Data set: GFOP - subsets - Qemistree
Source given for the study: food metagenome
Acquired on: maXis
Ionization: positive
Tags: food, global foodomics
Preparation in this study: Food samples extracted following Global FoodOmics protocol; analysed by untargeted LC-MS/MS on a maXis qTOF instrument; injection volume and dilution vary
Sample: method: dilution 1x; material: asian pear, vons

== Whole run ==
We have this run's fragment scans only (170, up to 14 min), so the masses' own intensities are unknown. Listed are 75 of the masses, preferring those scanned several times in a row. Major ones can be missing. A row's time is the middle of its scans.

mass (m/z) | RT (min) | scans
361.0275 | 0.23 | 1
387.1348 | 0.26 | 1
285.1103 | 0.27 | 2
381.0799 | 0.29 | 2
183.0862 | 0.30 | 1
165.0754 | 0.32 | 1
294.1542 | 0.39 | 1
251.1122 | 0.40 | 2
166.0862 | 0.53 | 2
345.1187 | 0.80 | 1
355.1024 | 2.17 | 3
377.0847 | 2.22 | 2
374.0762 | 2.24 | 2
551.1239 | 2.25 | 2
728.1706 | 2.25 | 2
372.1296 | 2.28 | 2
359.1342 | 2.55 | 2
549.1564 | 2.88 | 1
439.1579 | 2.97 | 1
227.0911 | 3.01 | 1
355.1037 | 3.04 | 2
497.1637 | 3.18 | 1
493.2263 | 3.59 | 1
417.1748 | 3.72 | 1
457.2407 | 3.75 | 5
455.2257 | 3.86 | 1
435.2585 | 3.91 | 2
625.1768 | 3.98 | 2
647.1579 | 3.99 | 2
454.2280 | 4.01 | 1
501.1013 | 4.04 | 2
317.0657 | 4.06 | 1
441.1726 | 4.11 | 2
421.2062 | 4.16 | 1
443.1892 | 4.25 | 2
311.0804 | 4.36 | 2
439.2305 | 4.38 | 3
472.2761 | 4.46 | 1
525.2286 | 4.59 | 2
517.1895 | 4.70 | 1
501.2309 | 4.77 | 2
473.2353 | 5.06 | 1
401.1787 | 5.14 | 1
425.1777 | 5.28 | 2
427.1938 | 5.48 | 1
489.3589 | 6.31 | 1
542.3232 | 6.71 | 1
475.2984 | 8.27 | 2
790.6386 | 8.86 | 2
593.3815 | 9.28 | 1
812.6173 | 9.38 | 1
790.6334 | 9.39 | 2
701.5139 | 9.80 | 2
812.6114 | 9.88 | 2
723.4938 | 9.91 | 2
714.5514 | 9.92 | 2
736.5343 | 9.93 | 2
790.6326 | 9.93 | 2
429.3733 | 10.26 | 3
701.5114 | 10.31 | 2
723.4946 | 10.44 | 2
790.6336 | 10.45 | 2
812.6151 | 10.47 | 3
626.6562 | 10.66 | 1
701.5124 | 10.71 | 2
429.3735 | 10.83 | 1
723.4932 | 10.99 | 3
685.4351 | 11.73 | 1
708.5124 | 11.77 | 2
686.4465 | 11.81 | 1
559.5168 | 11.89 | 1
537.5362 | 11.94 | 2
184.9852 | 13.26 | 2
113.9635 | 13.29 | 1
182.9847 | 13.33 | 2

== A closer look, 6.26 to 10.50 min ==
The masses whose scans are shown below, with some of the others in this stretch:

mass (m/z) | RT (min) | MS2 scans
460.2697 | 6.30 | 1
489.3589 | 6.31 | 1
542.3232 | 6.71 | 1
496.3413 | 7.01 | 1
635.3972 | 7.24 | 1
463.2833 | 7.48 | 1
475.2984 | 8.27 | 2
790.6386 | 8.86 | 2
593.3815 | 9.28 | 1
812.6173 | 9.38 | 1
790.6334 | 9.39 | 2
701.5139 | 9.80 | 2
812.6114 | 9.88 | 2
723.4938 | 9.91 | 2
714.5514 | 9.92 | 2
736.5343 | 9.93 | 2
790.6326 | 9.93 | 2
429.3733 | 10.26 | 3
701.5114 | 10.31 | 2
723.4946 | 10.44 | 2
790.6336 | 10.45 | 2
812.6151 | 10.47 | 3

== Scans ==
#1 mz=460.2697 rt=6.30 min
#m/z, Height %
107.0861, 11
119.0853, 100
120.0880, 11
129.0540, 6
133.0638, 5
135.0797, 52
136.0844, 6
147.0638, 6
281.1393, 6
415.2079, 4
Small ions: 119.0853 C9H11+, 107.0861 C8H11+. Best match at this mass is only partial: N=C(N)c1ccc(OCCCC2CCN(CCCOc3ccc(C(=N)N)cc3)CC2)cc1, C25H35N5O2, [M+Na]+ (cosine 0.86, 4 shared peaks).

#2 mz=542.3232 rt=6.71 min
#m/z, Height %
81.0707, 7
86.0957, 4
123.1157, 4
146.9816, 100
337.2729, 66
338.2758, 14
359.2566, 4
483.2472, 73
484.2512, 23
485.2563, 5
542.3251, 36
Mass differences fit C3H9N to 483.2472. Likely formula C26H50NO7P ([M+Na]+, ion C26H50NNaO7P+). Confidence 0.99. Class: Glycerophospholipids.

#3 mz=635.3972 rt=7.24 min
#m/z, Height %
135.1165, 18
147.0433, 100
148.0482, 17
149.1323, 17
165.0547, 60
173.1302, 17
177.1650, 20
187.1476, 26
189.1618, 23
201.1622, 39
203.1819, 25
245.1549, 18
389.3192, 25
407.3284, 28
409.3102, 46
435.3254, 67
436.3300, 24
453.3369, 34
Fragment formulas: 435.3254 C30H43O2+, 165.0547 C9H9O3+, 147.0433 C9H7O2+. Likely formula C39H54O7 ([M+H]+, ion C39H55O7+). Confidence 0.96.

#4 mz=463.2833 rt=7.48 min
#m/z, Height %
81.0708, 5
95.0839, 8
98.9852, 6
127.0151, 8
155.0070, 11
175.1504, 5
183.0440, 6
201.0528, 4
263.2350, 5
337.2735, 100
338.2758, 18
[M+H]+ of C23H43O7P; a weak lead is CCCCCC=CCC=CCCCCCCCC(=O)OCC(O)COP(=O)(O)OCC or something close to it. Confidence 0.52. Class: Glycerophospholipids.
Ranked candidates for C23H43O7P [M+H]+: 41% CCCCCC=CCC=CCCCCCCCC(=O)OCC(O)COP(=O)(O)OCC; 5% CCCCCC=CCC=CCCCCCCCC(=O)OC(CO)COP(=O)(O)OCC (in silico); 54% something else

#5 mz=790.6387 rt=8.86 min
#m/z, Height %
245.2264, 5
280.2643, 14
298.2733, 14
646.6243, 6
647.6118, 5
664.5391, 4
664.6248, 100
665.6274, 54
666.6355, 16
The ion is C44H89NO8P+. Confidence 0.97.

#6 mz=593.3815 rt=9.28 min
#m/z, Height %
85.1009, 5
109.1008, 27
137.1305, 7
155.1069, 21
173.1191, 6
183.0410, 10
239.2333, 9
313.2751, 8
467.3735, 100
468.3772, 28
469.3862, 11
Likely formula C30H57O9P ([M+H]+, ion C30H58O9P+). Confidence 0.82.
Ranked candidates for C30H57O9P [M+H]+: 20% CCCCCCCCCCCCCCCC(=O)OCC(COP(=O)(O)OCC)OC(=O)CCCCCCCC=O (in silico); 80% something else

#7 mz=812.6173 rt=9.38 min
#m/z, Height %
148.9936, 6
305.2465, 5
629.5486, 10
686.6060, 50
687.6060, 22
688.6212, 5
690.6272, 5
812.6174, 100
Likely formula C44H88NO8P ([M+Na]+, ion C44H88NNaO8P+). This ion alone may not settle the call. Confidence 0.71.

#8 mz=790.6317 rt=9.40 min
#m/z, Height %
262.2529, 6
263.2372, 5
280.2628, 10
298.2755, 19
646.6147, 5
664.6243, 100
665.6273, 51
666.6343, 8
Elutes with scan 7, and together they fit one molecule, C44H88NO8P, as [M+Na]+ there and [M+H]+ here. That would make the ion C44H89NO8P+.

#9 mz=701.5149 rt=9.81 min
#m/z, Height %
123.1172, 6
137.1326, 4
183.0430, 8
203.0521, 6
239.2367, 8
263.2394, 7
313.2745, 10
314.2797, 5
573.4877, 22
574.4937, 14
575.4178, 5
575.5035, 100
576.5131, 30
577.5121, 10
[M+H]+ of C39H73O8P; a weak lead is 1-palmitoyl-2-linoleoyl-glycero-3-phosphoethanol, CCCCCC=CCC=CCCCCCCCC(=O)OC(COC(=O)CCCCCCCCCCCCCCC)COP(=O)(O)OCC or something close to it. Confidence 0.55. Class: Glycerophospholipids.

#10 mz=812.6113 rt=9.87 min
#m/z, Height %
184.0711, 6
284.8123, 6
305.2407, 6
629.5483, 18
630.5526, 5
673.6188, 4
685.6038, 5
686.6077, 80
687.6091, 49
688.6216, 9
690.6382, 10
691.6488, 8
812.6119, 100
Tentative composition C44H88NNaO8P+. This ion alone may not settle the call. Confidence 0.89.

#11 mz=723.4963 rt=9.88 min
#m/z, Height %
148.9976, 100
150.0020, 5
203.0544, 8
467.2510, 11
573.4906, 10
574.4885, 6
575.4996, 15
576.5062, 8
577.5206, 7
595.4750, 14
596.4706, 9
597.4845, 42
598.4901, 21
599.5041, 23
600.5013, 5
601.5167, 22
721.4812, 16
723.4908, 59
[M+Na]+ of C39H73O8P; a weak lead is CCCCCC=CCC=CCCCCCCCC(=O)OCC(COP(=O)(O)OCC)OC(=O)CCCCCCCCCCCCCCC or something close to it. This ion alone may not settle the call. Confidence 0.50.

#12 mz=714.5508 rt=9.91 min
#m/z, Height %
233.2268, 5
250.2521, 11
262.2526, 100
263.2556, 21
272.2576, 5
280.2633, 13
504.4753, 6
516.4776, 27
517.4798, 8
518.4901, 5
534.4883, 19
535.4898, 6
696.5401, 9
Mass differences fit C6H12O6 to 534.4883. Peaks explained: 534.4883 C34H64NO3+, 516.4776 C34H62NO2+, 262.2526 C18H32N+. Tentatively the lipid HexCer 34:2;O3 (C40H75NO9, [M+H]+). Confidence 0.53.

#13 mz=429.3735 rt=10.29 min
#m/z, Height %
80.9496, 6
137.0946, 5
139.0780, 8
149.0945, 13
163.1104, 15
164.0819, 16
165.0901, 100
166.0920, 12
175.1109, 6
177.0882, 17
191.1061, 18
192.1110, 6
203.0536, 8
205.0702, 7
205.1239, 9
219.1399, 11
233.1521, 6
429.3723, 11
The ion is C29H49O2+. Confidence 0.94. Class: Prenol lipids. This scan alone may not settle the call.

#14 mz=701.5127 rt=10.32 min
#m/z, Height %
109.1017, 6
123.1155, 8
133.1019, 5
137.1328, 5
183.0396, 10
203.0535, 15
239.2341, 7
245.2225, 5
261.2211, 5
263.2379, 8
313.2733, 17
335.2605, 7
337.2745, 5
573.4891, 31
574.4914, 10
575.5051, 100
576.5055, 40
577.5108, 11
Peaks explained: 575.5051 C37H67O4+, 573.4891 C37H65O4+. [M+H]+ of C39H73O8P; a weak lead is 1-palmitoyl-2-linoleoyl-glycero-3-phosphoethanol, CCCCCC=CCC=CCCCCCCCC(=O)OC(COC(=O)CCCCCCCCCCCCCCC)COP(=O)(O)OCC or something close to it. Confidence 0.54. Class: Glycerophospholipids.

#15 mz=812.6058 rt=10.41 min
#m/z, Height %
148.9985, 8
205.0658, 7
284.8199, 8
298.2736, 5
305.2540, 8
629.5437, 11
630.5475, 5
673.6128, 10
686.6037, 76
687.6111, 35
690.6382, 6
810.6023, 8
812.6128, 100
Tentative composition C44H86NNaO8P+. What was isolated is the M+2 isotope of that ion. Confidence 0.51.

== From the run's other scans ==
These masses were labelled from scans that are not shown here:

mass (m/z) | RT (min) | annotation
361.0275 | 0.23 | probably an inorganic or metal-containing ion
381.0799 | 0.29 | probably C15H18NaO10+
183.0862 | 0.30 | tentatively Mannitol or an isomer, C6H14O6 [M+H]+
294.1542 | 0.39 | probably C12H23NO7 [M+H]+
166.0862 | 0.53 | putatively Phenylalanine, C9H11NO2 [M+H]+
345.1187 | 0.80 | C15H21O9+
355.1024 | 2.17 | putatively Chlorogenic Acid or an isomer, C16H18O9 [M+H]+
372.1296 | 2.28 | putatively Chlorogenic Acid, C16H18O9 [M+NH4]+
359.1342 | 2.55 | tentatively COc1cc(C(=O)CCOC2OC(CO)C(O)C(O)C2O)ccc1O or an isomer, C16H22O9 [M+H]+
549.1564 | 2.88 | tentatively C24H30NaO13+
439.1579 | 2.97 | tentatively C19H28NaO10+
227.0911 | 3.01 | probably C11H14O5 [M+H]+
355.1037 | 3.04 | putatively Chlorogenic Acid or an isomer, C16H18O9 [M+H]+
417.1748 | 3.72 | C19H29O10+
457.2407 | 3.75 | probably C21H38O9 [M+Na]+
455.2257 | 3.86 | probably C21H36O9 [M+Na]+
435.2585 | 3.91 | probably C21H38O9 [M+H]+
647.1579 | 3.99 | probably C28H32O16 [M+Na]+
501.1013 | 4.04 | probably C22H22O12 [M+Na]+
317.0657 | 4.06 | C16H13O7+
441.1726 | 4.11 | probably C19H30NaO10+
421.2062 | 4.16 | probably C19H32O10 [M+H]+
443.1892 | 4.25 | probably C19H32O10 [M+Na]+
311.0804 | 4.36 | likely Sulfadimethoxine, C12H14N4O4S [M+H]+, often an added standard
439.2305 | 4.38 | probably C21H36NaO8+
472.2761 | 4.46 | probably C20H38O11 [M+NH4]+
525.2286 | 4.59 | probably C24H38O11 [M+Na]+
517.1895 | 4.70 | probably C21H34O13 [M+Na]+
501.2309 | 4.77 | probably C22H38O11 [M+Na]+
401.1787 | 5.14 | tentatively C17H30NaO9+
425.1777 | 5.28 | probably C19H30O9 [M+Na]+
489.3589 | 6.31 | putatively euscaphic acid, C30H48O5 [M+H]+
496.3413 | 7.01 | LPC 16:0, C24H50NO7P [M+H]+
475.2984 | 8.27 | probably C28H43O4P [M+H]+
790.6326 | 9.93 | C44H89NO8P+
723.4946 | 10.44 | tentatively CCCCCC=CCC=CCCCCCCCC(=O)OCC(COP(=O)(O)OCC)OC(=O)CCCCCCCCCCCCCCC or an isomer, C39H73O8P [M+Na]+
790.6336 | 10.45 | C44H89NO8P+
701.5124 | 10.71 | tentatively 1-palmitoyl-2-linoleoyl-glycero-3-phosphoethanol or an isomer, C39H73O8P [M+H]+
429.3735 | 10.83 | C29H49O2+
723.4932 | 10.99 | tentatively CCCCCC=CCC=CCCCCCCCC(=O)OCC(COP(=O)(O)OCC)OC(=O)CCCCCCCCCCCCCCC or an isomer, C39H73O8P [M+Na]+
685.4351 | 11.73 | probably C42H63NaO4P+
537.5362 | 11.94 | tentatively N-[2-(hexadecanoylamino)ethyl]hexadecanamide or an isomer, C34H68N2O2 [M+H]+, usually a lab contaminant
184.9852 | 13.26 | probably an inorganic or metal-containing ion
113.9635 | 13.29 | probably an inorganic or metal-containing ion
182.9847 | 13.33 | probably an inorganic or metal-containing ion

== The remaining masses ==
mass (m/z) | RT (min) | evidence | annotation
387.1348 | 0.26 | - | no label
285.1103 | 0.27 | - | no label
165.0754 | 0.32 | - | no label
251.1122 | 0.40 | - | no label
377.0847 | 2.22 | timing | probably [M+Na]+ of the molecule that gives 355.1024 (putatively Chlorogenic Acid or an isomer)
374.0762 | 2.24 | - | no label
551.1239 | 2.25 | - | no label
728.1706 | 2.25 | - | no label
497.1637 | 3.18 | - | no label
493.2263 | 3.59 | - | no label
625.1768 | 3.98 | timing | probably [M+H]+ of the molecule that gives 647.1579 (C28H32O16)
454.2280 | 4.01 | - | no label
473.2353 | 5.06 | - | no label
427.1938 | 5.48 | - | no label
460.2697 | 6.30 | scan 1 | no label
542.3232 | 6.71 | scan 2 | probably C26H50NO7P [M+Na]+
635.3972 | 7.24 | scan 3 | probably C39H54O7 [M+H]+
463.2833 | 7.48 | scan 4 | tentatively CCCCCC=CCC=CCCCCCCCC(=O)OCC(O)COP(=O)(O)OCC or an isomer, C23H43O7P [M+H]+
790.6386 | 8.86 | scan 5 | C44H89NO8P+
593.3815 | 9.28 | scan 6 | probably C30H57O9P [M+H]+
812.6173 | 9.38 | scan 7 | probably C44H88NO8P [M+Na]+
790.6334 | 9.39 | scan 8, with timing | probably [M+H]+ of the molecule that gives 812.6173 (C44H88NO8P)
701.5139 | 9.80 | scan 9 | tentatively 1-palmitoyl-2-linoleoyl-glycero-3-phosphoethanol or an isomer, C39H73O8P [M+H]+
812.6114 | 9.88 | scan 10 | tentatively C44H88NNaO8P+
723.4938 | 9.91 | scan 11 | tentatively CCCCCC=CCC=CCCCCCCCC(=O)OCC(COP(=O)(O)OCC)OC(=O)CCCCCCCCCCCCCCC or an isomer, C39H73O8P [M+Na]+
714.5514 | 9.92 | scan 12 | tentatively HexCer 34:2;O3, C40H75NO9 [M+H]+
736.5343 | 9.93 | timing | probably [M+Na]+ of the molecule that gives 714.5514 (tentatively HexCer 34:2;O3)
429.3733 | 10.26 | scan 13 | probably C29H49O2+
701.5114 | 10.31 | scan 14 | tentatively 1-palmitoyl-2-linoleoyl-glycero-3-phosphoethanol or an isomer, C39H73O8P [M+H]+
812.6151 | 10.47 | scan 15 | perhaps an isotope peak of C44H86NNaO8P+
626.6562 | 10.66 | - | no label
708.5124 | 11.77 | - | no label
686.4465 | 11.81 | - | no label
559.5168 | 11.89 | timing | probably [M+Na]+ of the molecule that gives 537.5362 (tentatively N-[2-(hexadecanoylamino)ethyl]hexadecanamide or an isomer), usually a lab contaminant

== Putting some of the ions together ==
- At 2.17 min, 2 masses probably come from one molecule, putatively Chlorogenic Acid or an isomer (C16H18O9): 355.1024 [M+H]+ and 377.0847 [M+Na]+.
- At 3.99 min, 2 masses probably come from one molecule, C28H32O16: 647.1579 [M+Na]+ and 625.1768 [M+H]+.
- At 9.38 min, 2 masses probably come from one molecule, C44H88NO8P: 812.6173 [M+Na]+ and 790.6334 [M+H]+.
- At 9.92 min, 2 masses probably come from one molecule, tentatively HexCer 34:2;O3 (C40H75NO9): 714.5514 [M+H]+ and 736.5343 [M+Na]+.
- At 11.94 min, 2 masses probably come from one molecule, tentatively N-[2-(hexadecanoylamino)ethyl]hexadecanamide or an isomer (C34H68N2O2), usually a lab contaminant: 537.5362 [M+H]+ and 559.5168 [M+Na]+.